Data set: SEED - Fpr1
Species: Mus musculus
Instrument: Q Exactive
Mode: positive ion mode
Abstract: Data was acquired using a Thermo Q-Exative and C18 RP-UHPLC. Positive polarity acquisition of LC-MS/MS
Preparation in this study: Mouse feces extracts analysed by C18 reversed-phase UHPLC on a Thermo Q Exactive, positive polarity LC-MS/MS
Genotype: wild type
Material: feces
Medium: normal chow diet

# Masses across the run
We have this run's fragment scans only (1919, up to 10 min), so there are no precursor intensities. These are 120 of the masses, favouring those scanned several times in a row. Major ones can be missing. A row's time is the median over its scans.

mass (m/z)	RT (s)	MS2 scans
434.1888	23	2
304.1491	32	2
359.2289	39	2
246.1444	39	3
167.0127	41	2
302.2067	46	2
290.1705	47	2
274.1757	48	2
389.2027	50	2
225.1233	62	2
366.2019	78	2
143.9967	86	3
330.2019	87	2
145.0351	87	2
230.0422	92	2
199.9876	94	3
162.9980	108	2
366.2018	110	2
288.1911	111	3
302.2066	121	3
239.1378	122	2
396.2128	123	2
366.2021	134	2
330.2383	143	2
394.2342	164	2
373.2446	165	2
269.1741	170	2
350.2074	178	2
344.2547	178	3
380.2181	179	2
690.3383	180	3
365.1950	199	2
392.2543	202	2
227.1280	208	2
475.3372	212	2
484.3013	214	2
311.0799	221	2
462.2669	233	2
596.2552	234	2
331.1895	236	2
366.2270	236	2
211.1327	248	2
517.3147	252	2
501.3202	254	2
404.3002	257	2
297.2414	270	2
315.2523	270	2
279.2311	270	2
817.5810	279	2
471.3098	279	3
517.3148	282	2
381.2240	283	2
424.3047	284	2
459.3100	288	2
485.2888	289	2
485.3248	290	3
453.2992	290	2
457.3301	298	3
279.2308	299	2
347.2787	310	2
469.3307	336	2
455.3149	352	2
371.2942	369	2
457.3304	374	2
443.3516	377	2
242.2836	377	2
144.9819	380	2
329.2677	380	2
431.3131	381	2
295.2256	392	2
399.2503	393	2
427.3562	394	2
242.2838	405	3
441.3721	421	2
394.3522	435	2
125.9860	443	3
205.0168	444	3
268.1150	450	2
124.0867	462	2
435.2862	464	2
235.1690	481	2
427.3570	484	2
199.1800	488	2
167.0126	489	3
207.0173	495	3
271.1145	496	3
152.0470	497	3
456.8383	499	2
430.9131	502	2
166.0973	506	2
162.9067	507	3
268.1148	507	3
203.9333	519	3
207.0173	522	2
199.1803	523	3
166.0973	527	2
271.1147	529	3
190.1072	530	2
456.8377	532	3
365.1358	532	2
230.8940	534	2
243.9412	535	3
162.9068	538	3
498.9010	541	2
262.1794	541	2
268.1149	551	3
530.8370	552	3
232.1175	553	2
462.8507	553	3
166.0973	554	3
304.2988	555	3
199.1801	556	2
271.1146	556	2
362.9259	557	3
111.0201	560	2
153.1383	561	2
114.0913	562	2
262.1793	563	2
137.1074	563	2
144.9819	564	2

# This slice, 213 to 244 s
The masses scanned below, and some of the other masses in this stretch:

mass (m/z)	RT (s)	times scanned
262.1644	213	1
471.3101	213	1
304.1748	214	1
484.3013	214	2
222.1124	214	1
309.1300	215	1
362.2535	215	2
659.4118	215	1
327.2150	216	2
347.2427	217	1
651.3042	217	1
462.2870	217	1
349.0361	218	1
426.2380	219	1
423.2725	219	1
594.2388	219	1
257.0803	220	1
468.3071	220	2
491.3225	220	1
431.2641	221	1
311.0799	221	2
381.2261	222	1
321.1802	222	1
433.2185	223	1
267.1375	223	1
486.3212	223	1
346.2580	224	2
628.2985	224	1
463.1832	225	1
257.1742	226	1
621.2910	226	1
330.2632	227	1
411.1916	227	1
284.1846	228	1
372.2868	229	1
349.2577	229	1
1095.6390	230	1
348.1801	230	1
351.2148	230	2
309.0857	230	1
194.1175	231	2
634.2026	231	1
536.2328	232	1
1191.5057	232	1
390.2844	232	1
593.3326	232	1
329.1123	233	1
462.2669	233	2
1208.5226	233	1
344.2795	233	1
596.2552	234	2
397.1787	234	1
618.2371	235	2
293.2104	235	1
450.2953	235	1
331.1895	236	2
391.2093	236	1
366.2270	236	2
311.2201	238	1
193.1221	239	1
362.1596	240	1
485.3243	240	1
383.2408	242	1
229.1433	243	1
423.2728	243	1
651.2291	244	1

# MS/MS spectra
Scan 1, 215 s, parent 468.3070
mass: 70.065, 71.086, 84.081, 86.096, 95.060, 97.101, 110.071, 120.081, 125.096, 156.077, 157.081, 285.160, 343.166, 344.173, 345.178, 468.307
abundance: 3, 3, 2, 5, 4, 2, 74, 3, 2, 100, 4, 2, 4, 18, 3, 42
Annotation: C24H42N3O6+; most likely C24H41N3O6 as [M+H]+. No structure assigned. This scan alone may not settle the call. Estimated probability 0.76.
Peak formulas, by exact mass:
86.096 = C5H12N+
95.060 = C5H7N2+
110.071 = C5H8N3+
156.077 = C6H10N3O2+
468.307 = C24H42N3O6+ precursor

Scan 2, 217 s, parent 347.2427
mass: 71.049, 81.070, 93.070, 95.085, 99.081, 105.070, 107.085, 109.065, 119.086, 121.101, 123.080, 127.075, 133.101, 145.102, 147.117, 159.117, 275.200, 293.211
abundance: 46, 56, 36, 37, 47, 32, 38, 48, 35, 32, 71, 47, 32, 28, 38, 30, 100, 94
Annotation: Neutral losses: 3 H2O to 293.211. Low-mass fragments fit 147.117 C11H15+, 145.102 C11H13+, 133.101 C10H13+, 127.075 C7H11O2+, 123.080 C8H11O+, 121.101 C9H13+, 119.086 C9H11+, 109.065 C7H9O+, 107.085 C8H11+, 105.070 C8H9+, 99.081 C6H11O+, 95.085 C7H11+, 93.070 C7H9+, 81.070 C6H9+, 71.049 C4H7O+. No confident formula. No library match.

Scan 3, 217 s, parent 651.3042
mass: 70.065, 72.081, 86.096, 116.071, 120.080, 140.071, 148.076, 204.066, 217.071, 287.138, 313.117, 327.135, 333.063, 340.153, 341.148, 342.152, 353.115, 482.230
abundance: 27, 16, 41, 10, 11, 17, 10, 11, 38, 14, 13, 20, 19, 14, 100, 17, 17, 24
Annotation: Tentative composition C34H43N4O9+. This scan alone may not settle the call. Estimated probability 0.65.
Peak formulas, by exact mass:
70.065 = C4H8N+
72.081 = C4H10N+
86.096 = C5H12N+
116.071 = C5H10NO2+
120.080 = C8H10N+
140.071 = C7H10NO2+
148.076 = C9H10NO+
204.066 = C11H10NO3+
287.138 = C16H19N2O3+
313.117 = C17H17N2O4+
327.135 = C18H19N2O4+
340.153 = C20H22NO4+
341.148 = C19H21N2O4+
482.230 = C26H32N3O6+

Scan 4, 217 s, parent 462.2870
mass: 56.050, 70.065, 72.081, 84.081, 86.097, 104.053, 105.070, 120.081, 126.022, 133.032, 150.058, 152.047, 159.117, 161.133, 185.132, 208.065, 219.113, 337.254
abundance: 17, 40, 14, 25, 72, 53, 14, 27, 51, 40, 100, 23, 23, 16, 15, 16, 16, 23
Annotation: Tentative composition C23H44NO6S+. This scan alone may not settle the call. Estimated probability 0.69.
Peak formulas, by exact mass:
56.050 = C3H6N+
70.065 = C4H8N+
72.081 = C4H10N+
84.081 = C5H10N+
86.097 = C5H12N+
104.053 = C4H10NS+
105.070 = C8H9+
120.081 = C8H10N+
126.022 = C2H8NO3S+
133.032 = C5H9O2S+
150.058 = C5H12NO2S+
152.047 = C8H8O3+•
159.117 = C12H15+
161.133 = C12H17+
185.132 = C14H17+
208.065 = C7H14NO4S+
337.254 = C21H37OS+

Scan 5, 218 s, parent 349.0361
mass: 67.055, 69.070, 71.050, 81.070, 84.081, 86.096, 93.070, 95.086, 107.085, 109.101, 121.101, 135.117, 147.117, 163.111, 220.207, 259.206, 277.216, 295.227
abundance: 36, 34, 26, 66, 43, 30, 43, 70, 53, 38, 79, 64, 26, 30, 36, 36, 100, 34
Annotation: Low-mass fragments fit 147.117 C11H15+, 135.117 C10H15+, 121.101 C9H13+, 109.101 C8H13+, 107.085 C8H11+, 95.086 C7H11+, 93.070 C7H9+, 86.096 C5H12N+, 84.081 C5H10N+, 81.070 C6H9+, 71.050 C4H7O+, 69.070 C5H9+, 67.055 C5H7+. Possible markers: 86.096 (leucine or isoleucine immonium), 84.081 (lysine or pipecolate immonium). No confident formula. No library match.

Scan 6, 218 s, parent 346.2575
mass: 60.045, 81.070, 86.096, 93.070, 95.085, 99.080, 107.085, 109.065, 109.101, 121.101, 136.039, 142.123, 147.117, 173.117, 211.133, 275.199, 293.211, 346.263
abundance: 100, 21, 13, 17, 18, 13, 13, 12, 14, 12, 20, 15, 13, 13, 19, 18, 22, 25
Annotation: Tentative composition C18H36NO5+. Estimated probability 0.70.
Peak formulas, by exact mass:
60.045 = C2H6NO+
81.070 = C6H9+
86.096 = C5H12N+
93.070 = C7H9+
95.085 = C7H11+
99.080 = C6H11O+
107.085 = C8H11+
109.065 = C7H9O+
109.101 = C8H13+
121.101 = C9H13+
136.039 = C7H6NO2+
142.123 = C8H16NO+
147.117 = C11H15+
173.117 = C9H17O3+
275.199 = C18H27O2+
293.211 = C18H29O3+ (2 H2O + NH3 lost)
346.263 = C18H36NO5+ precursor

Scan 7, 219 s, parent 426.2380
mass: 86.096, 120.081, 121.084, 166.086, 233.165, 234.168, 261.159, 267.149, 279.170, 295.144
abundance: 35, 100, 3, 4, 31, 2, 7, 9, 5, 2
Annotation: C24H32N3O4+; most likely C24H31N3O4 as [M+H]+. No structure assigned. Estimated probability 1.00. Likely class: Polypeptides.
Possible structures for C24H31N3O4 [M+H]+ (probability):
Phe-Leu-Phe, CC(C)CC(NC(=O)C(N)Cc1ccccc1)C(=O)NC(Cc1ccccc1)C(=O)O 0.25
Leu-Phe-Phe, CC(C)CC(N)C(=O)NC(Cc1ccccc1)C(=O)NC(Cc1ccccc1)C(=O)O 0.14
Phe-Phe-Leu, CC(C)CC(NC(=O)C(Cc1ccccc1)NC(=O)C(N)Cc1ccccc1)C(=O)O 0.04
Phe-Ile-Phe, CCC(C)C(NC(=O)C(N)Cc1ccccc1)C(=O)NC(Cc1ccccc1)C(=O)O 0.03
something else 0.54
Peak formulas, by exact mass:
86.096 = C5H12N+
120.081 = C8H10N+
233.165 = C14H21N2O+
261.159 = C15H21N2O2+
267.149 = C17H19N2O+
279.170 = C15H23N2O3+

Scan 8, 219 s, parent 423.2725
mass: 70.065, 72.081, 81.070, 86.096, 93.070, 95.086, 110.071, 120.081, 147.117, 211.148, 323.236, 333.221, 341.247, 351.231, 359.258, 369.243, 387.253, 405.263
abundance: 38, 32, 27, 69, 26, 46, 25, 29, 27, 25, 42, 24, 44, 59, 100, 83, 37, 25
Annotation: Neutral losses: H2O to 405.263, 2 H2O to 387.253, 3 H2O to 369.243, CH2O2 + H2O to 359.258. Low-mass fragments fit 147.117 C11H15+, 120.081 C8H10N+, 110.071 C5H8N3+, 95.086 C7H11+, 93.070 C7H9+, 86.096 C5H12N+, 81.070 C6H9+, 72.081 C4H10N+, 70.065 C4H8N+. Possible markers: 120.081 (phenylalanine immonium), 110.071 (histidine immonium), 86.096 (leucine or isoleucine immonium). No confident formula. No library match.

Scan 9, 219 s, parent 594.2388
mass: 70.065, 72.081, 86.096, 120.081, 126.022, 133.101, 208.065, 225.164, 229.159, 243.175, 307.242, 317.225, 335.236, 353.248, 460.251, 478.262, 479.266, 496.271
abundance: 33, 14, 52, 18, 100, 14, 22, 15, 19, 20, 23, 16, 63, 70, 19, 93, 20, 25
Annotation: C26H44NO10S2+; most likely C26H43NO10S2 as [M+H]+. No structure assigned. Estimated probability 0.88. Likely class: Steroids and steroid derivatives.
Possible structures for C26H43NO10S2 [M+H]+ (probability):
CC(CCC(=O)NCCS(=O)(=O)O)C1CCC2C3C(OS(=O)(=O)O)CC4CC(=O)CCC4(C)C3CC(O)C12C (in silico) 0.08
CC(CCC(=O)NCCS(=O)(=O)O)C1CCC2C3C(O)C=C4CC(OS(=O)(=O)O)CCC4(C)C3CC(O)C12C 0.07
CC(CCC(=O)NCCS(=O)(=O)O)C1CCC2C3C(O)CC4CC(=O)CCC4(C)C3CC(OS(=O)(=O)O)C12C (in silico) 0.06
something else 0.79
Peak formulas, by exact mass:
70.065 = C4H8N+
72.081 = C4H10N+
86.096 = C5H12N+
120.081 = C8H10N+
126.022 = C2H8NO3S+
133.101 = C10H13+
208.065 = C7H14NO4S+
225.164 = C17H21+
229.159 = C16H21O+
243.175 = C17H23O+
307.242 = C23H31+
317.225 = C24H29+
335.236 = C24H31O+
353.248 = C24H33O2+
460.251 = C23H40O7S+•
478.262 = C22H40NO10+
496.271 = C26H42NO6S+ (H2O4S lost)

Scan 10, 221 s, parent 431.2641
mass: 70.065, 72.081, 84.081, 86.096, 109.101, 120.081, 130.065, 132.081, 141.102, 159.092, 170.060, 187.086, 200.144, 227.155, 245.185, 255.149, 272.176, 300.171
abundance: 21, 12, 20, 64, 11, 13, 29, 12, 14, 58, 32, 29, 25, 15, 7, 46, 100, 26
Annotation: [M+H]+ of C23H34N4O4; a weak lead is CCC(C)C(NC(=O)C(N)Cc1c[nH]c2ccccc12)C(=O)NC(CC(C)C)C(=O)O or something close to it. Estimated probability 0.52.
Possible structures for C23H34N4O4 [M+H]+ (probability):
CCC(C)C(NC(=O)C(N)Cc1c[nH]c2ccccc12)C(=O)NC(CC(C)C)C(=O)O 0.12
CCC(C)C(NC(=O)C(CC(C)C)NC(=O)C(N)Cc1c[nH]c2ccccc12)C(=O)O 0.11
CCC(C)C(NC(=O)C(NC(=O)C(N)Cc1c[nH]c2ccccc12)C(C)CC)C(=O)O 0.09
CC(C)CC(NC(=O)C(CC(C)C)NC(=O)C(N)Cc1c[nH]c2ccccc12)C(=O)O 0.09
something else 0.59
Peak formulas, by exact mass:
70.065 = C4H8N+
72.081 = C4H10N+
84.081 = C5H10N+
86.096 = C5H12N+
109.101 = C8H13+
120.081 = C8H10N+
130.065 = C9H8N+
132.081 = C9H10N+
141.102 = C7H13N2O+
159.092 = C10H11N2+
170.060 = C11H8NO+
187.086 = C11H11N2O+
200.144 = C14H18N+
227.155 = C15H19N2+
245.185 = C12H25N2O3+
255.149 = C16H19N2O+
272.176 = C16H22N3O+
300.171 = C17H22N3O2+

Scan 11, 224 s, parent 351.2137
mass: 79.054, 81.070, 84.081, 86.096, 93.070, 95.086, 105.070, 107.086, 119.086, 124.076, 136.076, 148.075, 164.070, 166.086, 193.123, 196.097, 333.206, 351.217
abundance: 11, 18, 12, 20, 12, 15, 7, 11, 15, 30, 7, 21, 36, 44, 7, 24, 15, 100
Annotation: Low-mass fragments fit 124.076 C7H10NO+, 119.086 C9H11+, 107.086 C8H11+, 105.070 C8H9+, 95.086 C7H11+, 93.070 C7H9+, 86.096 C5H12N+, 84.081 C5H10N+, 81.070 C6H9+, 79.054 C6H7+. Possible markers: 86.096 (leucine or isoleucine immonium), 84.081 (lysine or pipecolate immonium). Candidate ion formulas, none certain: C15H31N2O7+, score 0.10. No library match.

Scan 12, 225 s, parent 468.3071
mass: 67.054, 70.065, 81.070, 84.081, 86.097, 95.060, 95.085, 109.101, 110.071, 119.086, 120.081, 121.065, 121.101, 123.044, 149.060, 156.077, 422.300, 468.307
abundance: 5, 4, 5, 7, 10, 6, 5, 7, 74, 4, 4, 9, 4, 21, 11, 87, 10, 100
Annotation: C24H42N3O6+; most likely C24H41N3O6 as [M+H]+. No structure assigned. Estimated probability 0.74. Likely class: Carboxylic acids and derivatives.
Possible structures for C24H41N3O6 [M+H]+ (probability):
CCCCCCCCC1OOC(CCCCCCCC(=O)NC(Cc2cnc[nH]2)C(=O)O)O1 (in silico) 0.11
something else 0.89
Peak formulas, by exact mass:
67.054 = C5H7+
70.065 = C4H8N+
81.070 = C6H9+
84.081 = C5H10N+
86.097 = C5H12N+
95.060 = C5H7N2+
95.085 = C7H11+
109.101 = C8H13+
110.071 = C5H8N3+
119.086 = C9H11+
120.081 = C8H10N+
121.065 = C8H9O+
121.101 = C9H13+
123.044 = C7H7O2+
149.060 = C9H9O2+
156.077 = C6H10N3O2+
422.300 = C23H40N3O4+ (CH2O2 lost)
468.307 = C24H42N3O6+ precursor

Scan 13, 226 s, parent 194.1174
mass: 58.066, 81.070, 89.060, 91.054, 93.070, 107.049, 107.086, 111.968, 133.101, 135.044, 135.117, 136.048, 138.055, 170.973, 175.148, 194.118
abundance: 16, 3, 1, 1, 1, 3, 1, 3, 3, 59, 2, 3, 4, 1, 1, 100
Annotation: Composition C11H16NO2+; not identified further. Estimated probability 1.00.
Peak formulas, by exact mass:
58.066 = C3H8N+
81.070 = C6H9+
107.049 = C7H7O+ (C4H9NO lost)
133.101 = C10H13+ (CH3NO2 lost)
135.044 = C8H7O2+ (C3H9N lost)
138.055 = C7H8NO2+ (C4H8 lost)
194.118 = C11H16NO2+ precursor

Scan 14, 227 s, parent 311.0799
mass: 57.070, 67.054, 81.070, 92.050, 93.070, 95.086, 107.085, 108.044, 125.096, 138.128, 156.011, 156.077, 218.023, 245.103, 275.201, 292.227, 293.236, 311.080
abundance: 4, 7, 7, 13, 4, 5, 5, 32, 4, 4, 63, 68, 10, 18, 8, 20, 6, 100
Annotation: C12H14N4O4S, [M+H]+: Sulfadimethoxine or an isomer (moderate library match). COc1cc(NS(=O)(=O)c2ccc(N)cc2)nc(OC)n1 Alternative with the same formula: Sulfadoxine (COc1ncnc(NS(=O)(=O)c2ccc(N)cc2)c1OC). (Benzenoids / Benzene and substituted derivatives).
Peak formulas, by exact mass:
92.050 = C6H6N+
108.044 = C6H6NO+
156.011 = C6H6NO2S+
156.077 = C6H10N3O2+
218.023 = C6H8N3O4S+ (C6H7N lost)
245.103 = C12H13N4O2+ (H2O2S lost)
311.080 = C12H15N4O4S+ precursor

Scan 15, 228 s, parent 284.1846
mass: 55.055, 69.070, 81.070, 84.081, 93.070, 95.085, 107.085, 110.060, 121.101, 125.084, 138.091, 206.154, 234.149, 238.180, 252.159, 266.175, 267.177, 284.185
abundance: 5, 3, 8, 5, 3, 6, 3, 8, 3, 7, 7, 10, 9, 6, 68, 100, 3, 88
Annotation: Composition C15H26NO4+; not identified further. Estimated probability 1.00.
Peak formulas, by exact mass:
55.055 = C4H7+
81.070 = C6H9+
84.081 = C5H10N+
95.085 = C7H11+
110.060 = C6H8NO+
138.091 = C8H12NO+
206.154 = C13H20NO+ (C2H6O3 lost)
234.149 = C14H20NO2+
238.180 = C14H24NO2+ (CH2O2 lost)
252.159 = C14H22NO3+ (CH4O lost)
266.175 = C15H24NO3+ (H2O lost)
284.185 = C15H26NO4+ precursor

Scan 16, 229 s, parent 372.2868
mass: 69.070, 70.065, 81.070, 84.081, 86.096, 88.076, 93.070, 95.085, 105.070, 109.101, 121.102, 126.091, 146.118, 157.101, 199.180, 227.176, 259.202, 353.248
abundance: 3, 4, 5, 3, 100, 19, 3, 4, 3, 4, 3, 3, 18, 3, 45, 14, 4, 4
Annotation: C19H38N3O4+; most likely C19H37N3O4 as [M+H]+. No structure assigned. Estimated probability 0.95.
Peak formulas, by exact mass:
70.065 = C4H8N+
81.070 = C6H9+
86.096 = C5H12N+
88.076 = C4H10NO+
95.085 = C7H11+
109.101 = C8H13+
146.118 = C7H16NO2+
199.180 = C11H23N2O+
227.176 = C12H23N2O2+

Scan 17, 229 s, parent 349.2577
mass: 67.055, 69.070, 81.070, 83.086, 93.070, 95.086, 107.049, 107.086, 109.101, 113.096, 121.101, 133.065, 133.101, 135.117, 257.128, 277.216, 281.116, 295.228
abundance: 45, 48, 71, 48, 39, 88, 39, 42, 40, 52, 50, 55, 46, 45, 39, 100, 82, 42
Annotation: Low-mass fragments fit 135.117 C10H15+, 133.101 C10H13+, 121.101 C9H13+, 113.096 C7H13O+, 109.101 C8H13+, 107.086 C8H11+, 95.086 C7H11+, 93.070 C7H9+, 83.086 C6H11+, 81.070 C6H9+, 69.070 C5H9+, 67.055 C5H7+. No confident formula. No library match.

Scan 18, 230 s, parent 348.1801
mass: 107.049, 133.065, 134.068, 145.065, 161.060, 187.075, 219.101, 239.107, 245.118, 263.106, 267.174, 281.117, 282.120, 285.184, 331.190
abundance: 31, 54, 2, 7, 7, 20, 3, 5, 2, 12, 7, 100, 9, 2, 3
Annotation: C19H26NO5+; most likely C19H22O5 as [M+NH4]+. No structure assigned. Estimated probability 0.98.
Peak formulas, by exact mass:
107.049 = C7H7O+
133.065 = C9H9O+
145.065 = C10H9O+
161.060 = C10H9O2+
187.075 = C12H11O2+
239.107 = C16H15O2+
263.106 = C18H15O2+
281.117 = C18H17O3+

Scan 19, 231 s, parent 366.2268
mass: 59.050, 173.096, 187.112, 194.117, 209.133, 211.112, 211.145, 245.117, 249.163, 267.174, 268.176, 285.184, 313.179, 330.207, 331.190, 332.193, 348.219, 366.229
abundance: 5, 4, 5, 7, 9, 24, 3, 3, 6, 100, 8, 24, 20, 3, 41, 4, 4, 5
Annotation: C20H32NO5+; most likely C20H28O5 as [M+NH4]+. No structure assigned. Estimated probability 0.93. Likely class: Prenol lipids.
Peak formulas, by exact mass:
59.050 = C3H7O+
187.112 = C13H15O+
194.117 = C11H16NO2+
249.163 = C19H21+
267.174 = C19H23O+
285.184 = C19H25O2+
313.179 = C20H25O3+ (2 H2O + NH3 lost)
331.190 = C20H27O4+ (H2O + NH3 lost)
366.229 = C20H32NO5+ precursor

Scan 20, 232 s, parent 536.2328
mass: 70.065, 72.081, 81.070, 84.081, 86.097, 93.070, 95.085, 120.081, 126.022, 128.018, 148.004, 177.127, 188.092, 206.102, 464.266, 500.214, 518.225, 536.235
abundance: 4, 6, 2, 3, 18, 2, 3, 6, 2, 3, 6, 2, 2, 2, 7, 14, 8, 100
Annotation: Formula only (level 4): ion C23H38NO13+; adduct uncertain.
Peak formulas, by exact mass:
70.065 = C4H8N+
72.081 = C4H10N+
81.070 = C6H9+
84.081 = C5H10N+
86.097 = C5H12N+
93.070 = C7H9+
95.085 = C7H11+
120.081 = C8H10N+
177.127 = C12H17O+
188.092 = C8H14NO4+
206.102 = C8H16NO5+
500.214 = C23H34NO11+ (2 H2O lost)
518.225 = C23H36NO12+ (H2O lost)
536.235 = C23H38NO13+ precursor

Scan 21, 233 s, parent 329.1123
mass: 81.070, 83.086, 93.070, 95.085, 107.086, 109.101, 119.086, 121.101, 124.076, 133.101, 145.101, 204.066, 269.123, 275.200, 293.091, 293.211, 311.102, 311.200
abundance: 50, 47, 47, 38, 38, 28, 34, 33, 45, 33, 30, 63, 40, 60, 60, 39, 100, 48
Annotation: Tentative composition C17H17N2O5+. Estimated probability 0.69.
Peak formulas, by exact mass:
81.070 = C6H9+
83.086 = C6H11+
93.070 = C7H9+
95.085 = C7H11+
107.086 = C8H11+
119.086 = C9H11+
121.101 = C9H13+
124.076 = C7H10NO+
133.101 = C10H13+
145.101 = C11H13+
204.066 = C11H10NO3+
293.091 = C17H13N2O3+ (2 H2O lost)
311.102 = C17H15N2O4+ (H2O lost)

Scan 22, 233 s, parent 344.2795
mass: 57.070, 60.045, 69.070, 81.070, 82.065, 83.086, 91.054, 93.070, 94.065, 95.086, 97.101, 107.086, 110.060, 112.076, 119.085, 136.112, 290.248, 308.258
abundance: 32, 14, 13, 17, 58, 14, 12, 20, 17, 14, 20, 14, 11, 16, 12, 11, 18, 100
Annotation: Composition C19H38NO4+; not identified further. Estimated probability 0.99.
Peak formulas, by exact mass:
57.070 = C4H9+
60.045 = C2H6NO+
69.070 = C5H9+
81.070 = C6H9+
82.065 = C5H8N+
83.086 = C6H11+
91.054 = C7H7+
93.070 = C7H9+
94.065 = C6H8N+
95.086 = C7H11+
97.101 = C7H13+
107.086 = C8H11+
110.060 = C6H8NO+
112.076 = C6H10NO+
119.085 = C9H11+
136.112 = C9H14N+
290.248 = C19H32NO+ (3 H2O lost)
308.258 = C19H34NO2+ (2 H2O lost)

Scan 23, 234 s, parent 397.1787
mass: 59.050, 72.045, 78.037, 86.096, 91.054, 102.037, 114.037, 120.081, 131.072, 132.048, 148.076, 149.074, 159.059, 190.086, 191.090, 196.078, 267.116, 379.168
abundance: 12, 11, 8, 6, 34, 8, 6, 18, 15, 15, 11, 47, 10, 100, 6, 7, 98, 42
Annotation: C19H29N2O5S+; most likely C19H28N2O5S as [M+H]+. No structure assigned. Estimated probability 0.99.
Possible structures for C19H28N2O5S [M+H]+ (probability):
CC(C)(CO)C(O)C(=O)NCCC(=O)NCCSC(=O)Cc1ccccc1 (in silico) 0.21
something else 0.79
Peak formulas, by exact mass:
59.050 = C3H7O+
72.045 = C3H6NO+
78.037 = C2H8NS+
86.096 = C5H12N+
91.054 = C7H7+
102.037 = C4H8NS+
114.037 = C5H8NS+
120.081 = C8H10N+
132.048 = C5H10NOS+
148.076 = C9H10NO+
149.074 = C5H13N2OS+
159.059 = C6H11N2OS+
190.086 = C11H12NO2+
196.078 = C10H14NOS+
267.116 = C13H19N2O2S+
379.168 = C19H27N2O4S+ (H2O lost)

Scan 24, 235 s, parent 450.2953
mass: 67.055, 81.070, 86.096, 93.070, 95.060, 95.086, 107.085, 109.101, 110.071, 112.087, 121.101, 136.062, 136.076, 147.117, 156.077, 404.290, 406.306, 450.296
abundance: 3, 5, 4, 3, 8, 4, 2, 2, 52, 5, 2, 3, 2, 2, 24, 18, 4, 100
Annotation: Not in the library, but it fragments like a known compound (CC12CCC(O)CC1CCC1C2C(O)CC2(C)C1CCC2(O)C(CO)NC(Cc1cnc[nH]1)C(=O)O) offset by -56.0262 = -C3H4O. Formula C24H39N3O5, [M+H]+. The scaffold is a hypothesis.
Peak formulas, by exact mass:
81.070 = C6H9+
93.070 = C7H9+
95.060 = C5H7N2+
95.086 = C7H11+
107.085 = C8H11+
109.101 = C8H13+
110.071 = C5H8N3+
112.087 = C5H10N3+
121.101 = C9H13+
147.117 = C11H15+
156.077 = C6H10N3O2+
404.290 = C23H38N3O3+ (CH2O2 lost)
406.306 = C23H40N3O3+ (CO2 lost)
450.296 = C24H40N3O5+ precursor

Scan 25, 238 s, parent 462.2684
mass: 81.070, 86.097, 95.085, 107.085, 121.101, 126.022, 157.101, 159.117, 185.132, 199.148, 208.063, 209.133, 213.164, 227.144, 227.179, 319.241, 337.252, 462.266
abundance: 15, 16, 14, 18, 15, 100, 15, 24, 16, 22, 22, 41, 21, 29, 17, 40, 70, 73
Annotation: Tentative composition C26H40NO4S+. Estimated probability 0.64.
Peak formulas, by exact mass:
81.070 = C6H9+
86.097 = C5H12N+
95.085 = C7H11+
107.085 = C8H11+
121.101 = C9H13+
126.022 = C2H8NO3S+
157.101 = C12H13+
159.117 = C12H15+
185.132 = C14H17+
199.148 = C15H19+
208.063 = C7H14NO4S+
209.133 = C16H17+
213.164 = C16H21+
227.144 = C16H19O+
227.179 = C17H23+
319.241 = C24H31+
337.252 = C24H33O+
462.266 = C26H40NO4S+ precursor

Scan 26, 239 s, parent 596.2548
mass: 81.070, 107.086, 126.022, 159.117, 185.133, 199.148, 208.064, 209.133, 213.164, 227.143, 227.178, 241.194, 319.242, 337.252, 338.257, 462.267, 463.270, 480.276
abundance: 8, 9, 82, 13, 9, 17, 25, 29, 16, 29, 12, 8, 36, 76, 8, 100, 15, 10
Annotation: [M+H]+ of C26H45NO10S2; a weak lead is 3-Sulfocholyltaurine, CC(CCC(=O)NCCS(=O)(=O)O)C1CCC2C3C(O)CC4CC(OS(=O)(=O)O)CCC4(C)C3CC(O)C12C or something close to it. Estimated probability 0.52. Likely class: Steroids and steroid derivatives.
Possible structures for C26H45NO10S2 [M+H]+ (probability):
3-Sulfocholyltaurine, CC(CCC(=O)NCCS(=O)(=O)O)C1CCC2C3C(O)CC4CC(OS(=O)(=O)O)CCC4(C)C3CC(O)C12C 0.40
CC(CCC(=O)NCCS(=O)(=O)O)C1CCC2C3C(OS(=O)(=O)O)CC4CC(O)CCC4(C)C3CC(O)C12C 0.13
CC(CCC(=O)NCCS(=O)(=O)O)C1CCC2C3C(OS(=O)(=O)O)C(O)C4CC(O)CCC4(C)C3CCC12C 0.06
something else 0.41
Peak formulas, by exact mass:
81.070 = C6H9+
107.086 = C8H11+
126.022 = C2H8NO3S+
159.117 = C12H15+
185.133 = C14H17+
199.148 = C15H19+
208.064 = C7H14NO4S+
209.133 = C16H17+
213.164 = C16H21+
227.143 = C16H19O+
227.178 = C17H23+
241.194 = C18H25+
319.242 = C24H31+
337.252 = C24H33O+
462.267 = C22H40NO9+

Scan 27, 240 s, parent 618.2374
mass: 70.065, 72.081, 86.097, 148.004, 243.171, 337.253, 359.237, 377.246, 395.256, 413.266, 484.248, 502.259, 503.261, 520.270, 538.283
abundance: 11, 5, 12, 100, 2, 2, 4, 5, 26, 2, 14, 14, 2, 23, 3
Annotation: Elutes with scan 26, and together they fit one molecule, C26H45NO10S2, as [M+H]+ there and [M+Na]+ here. [M+Na]+ of C26H45NO10S2; a weak lead is 3-Sulfocholyltaurine, CC(CCC(=O)NCCS(=O)(=O)O)C1CCC2C3C(O)CC4CC(OS(=O)(=O)O)CCC4(C)C3CC(O)C12C or something close to it. Estimated probability 0.52. Likely class: Steroids and steroid derivatives.
Possible structures for C26H45NO10S2 [M+Na]+ (probability):
3-Sulfocholyltaurine, CC(CCC(=O)NCCS(=O)(=O)O)C1CCC2C3C(O)CC4CC(OS(=O)(=O)O)CCC4(C)C3CC(O)C12C 0.14
CC(CCC(=O)NCCS(=O)(=O)O)C1CCC2C3C(OS(=O)(=O)O)CC4CC(O)CCC4(C)C3CC(O)C12C 0.09
CC(CCC(=O)NCCS(=O)(=O)O)C1CCC2C3C(OS(=O)(=O)O)C(O)C4CC(O)CCC4(C)C3CCC12C 0.07
something else 0.70
Peak formulas, by exact mass:
70.065 = C4H8N+
72.081 = C4H10N+
86.097 = C5H12N+
148.004 = C2H7NNaO3S+
359.237 = C21H36NaOS+
520.270 = C26H43NNaO6S+ (H2O4S lost)

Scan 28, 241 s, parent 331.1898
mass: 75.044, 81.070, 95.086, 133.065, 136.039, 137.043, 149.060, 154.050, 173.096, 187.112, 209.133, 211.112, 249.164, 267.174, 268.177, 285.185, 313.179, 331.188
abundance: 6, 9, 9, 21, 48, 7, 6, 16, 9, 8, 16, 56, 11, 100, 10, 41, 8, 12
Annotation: Comes out with scan 19, and together they fit one molecule, C20H28O5, as [M+NH4]+ there and [M+H-H2O]+ here. From this scan alone: [M+H]+ of C20H26O4; a weak lead is 15-Hydroxy-7-oxodehydroabietic acid, CC(C)(O)c1ccc2c(c1)C(=O)CC1C(C)(C(=O)O)CCCC21C or something close to it. Estimated probability 0.65. Likely class: Prenol lipids.
Possible structures for C20H26O4 [M+H]+ (probability):
15-Hydroxy-7-oxodehydroabietic acid, CC(C)(O)c1ccc2c(c1)C(=O)CC1C(C)(C(=O)O)CCCC21C 0.12
C=C(CO)c1ccc2c(c1)C(O)CC1C(C)(C(=O)O)CCCC21C 0.12
something else 0.76
Peak formulas, by exact mass:
75.044 = C3H7O2+
81.070 = C6H9+
95.086 = C7H11+
133.065 = C9H9O+
149.060 = C9H9O2+
173.096 = C12H13O+
187.112 = C13H15O+
209.133 = C16H17+
211.112 = C15H15O+
249.164 = C19H21+
267.174 = C19H23O+ (CH2O2 + H2O lost)
285.185 = C19H25O2+ (CH2O2 lost)
313.179 = C20H25O3+ (H2O lost)
331.188 = C20H27O4+ precursor

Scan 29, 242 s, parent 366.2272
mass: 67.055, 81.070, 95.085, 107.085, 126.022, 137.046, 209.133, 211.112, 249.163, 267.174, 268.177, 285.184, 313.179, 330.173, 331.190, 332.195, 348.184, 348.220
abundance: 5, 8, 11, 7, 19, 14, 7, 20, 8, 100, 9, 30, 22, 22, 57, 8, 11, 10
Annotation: C20H32NO5+; most likely C20H28O5 as [M+NH4]+. No structure assigned. Estimated probability 0.89. Likely class: Prenol lipids.
Peak formulas, by exact mass:
67.055 = C5H7+
81.070 = C6H9+
95.085 = C7H11+
107.085 = C8H11+
249.163 = C19H21+
267.174 = C19H23O+
285.184 = C19H25O2+
313.179 = C20H25O3+ (2 H2O + NH3 lost)
331.190 = C20H27O4+ (H2O + NH3 lost)

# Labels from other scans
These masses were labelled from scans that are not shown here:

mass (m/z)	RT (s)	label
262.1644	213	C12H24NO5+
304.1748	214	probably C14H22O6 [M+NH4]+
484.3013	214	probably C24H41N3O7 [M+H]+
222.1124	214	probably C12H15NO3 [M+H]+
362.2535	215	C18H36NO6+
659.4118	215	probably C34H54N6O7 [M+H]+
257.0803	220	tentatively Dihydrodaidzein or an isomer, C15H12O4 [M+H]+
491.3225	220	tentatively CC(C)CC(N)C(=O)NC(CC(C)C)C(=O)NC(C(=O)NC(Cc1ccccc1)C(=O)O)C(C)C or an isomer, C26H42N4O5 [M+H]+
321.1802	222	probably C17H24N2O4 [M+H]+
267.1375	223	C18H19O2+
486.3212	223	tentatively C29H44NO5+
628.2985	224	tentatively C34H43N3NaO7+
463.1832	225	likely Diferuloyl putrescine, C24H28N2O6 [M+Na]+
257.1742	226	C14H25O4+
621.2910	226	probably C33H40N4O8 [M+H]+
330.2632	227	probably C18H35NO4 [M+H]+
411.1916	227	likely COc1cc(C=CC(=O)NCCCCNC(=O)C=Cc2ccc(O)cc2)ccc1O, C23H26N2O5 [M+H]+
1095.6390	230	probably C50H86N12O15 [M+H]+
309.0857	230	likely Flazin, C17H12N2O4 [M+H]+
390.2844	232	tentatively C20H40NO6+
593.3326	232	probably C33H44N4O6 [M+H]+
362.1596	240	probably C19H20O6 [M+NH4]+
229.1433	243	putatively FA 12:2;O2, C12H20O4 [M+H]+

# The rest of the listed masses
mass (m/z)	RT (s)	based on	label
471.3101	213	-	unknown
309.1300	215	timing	probably [M+Na]+ of the molecule that gives 304.1748 (C14H22O6)
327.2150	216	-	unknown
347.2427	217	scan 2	unknown
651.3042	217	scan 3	tentatively C34H43N4O9+
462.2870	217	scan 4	tentatively C23H44NO6S+
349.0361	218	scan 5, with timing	probably [M+K]+ of the molecule that gives 311.0799 (tentatively Sulfadimethoxine or an isomer), often an added standard
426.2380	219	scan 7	probably C24H31N3O4 [M+H]+
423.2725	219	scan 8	unknown
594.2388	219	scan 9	probably C26H43NO10S2 [M+H]+
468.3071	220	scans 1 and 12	probably C24H41N3O6 [M+H]+
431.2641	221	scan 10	tentatively CCC(C)C(NC(=O)C(N)Cc1c[nH]c2ccccc12)C(=O)NC(CC(C)C)C(=O)O or an isomer, C23H34N4O4 [M+H]+
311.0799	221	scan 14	tentatively Sulfadimethoxine or an isomer, C12H14N4O4S [M+H]+, often an added standard
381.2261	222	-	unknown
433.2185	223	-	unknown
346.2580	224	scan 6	tentatively C18H36NO5+
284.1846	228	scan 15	C15H26NO4+
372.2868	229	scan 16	probably C19H37N3O4 [M+H]+
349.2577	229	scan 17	unknown
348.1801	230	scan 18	probably C19H22O5 [M+NH4]+
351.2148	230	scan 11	unknown
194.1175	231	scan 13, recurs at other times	C11H16NO2+ (perhaps background, or a peak's tail)
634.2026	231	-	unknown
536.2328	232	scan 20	C23H38NO13+
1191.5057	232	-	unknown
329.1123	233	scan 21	tentatively C17H17N2O5+
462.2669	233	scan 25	tentatively C26H40NO4S+
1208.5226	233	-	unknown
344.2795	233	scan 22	C19H38NO4+
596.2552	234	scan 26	tentatively 3-Sulfocholyltaurine or an isomer, C26H45NO10S2 [M+H]+
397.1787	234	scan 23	probably C19H28N2O5S [M+H]+
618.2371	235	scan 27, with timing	probably [M+Na]+ of the molecule that gives 596.2552 (tentatively 3-Sulfocholyltaurine or an isomer)
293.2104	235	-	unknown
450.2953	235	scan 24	probably C24H39N3O5 [M+H]+
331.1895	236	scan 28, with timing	tentatively 15-Hydroxy-7-oxodehydroabietic acid or an isomer, C20H26O4 [M+H]+, though it may just be [M+H-H2O]+ of the molecule that gives 366.2270 (C20H28O5)
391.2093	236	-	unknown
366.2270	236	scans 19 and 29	probably C20H28O5 [M+NH4]+
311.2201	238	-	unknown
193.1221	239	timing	probably [M+H-2H2O]+ of the molecule that gives 229.1433 (putatively FA 12:2;O2)
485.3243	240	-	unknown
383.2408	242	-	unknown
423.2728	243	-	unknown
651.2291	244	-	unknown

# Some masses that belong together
- At 214 s, 2 masses probably come from one molecule, C14H22O6: 304.1748 [M+NH4]+ and 309.1300 [M+Na]+.
- At 221 s, 2 masses probably come from one molecule, tentatively Sulfadimethoxine or an isomer (C12H14N4O4S), often an added standard: 311.0799 [M+H]+ and 349.0361 [M+K]+.
- At 234 s, 2 masses probably come from one molecule, tentatively 3-Sulfocholyltaurine or an isomer (C26H45NO10S2): 596.2552 [M+H]+ and 618.2371 [M+Na]+.
- At 243 s, 2 masses probably come from one molecule, putatively FA 12:2;O2 (C12H20O4): 229.1433 [M+H]+ and 193.1221 [M+H-2H2O]+.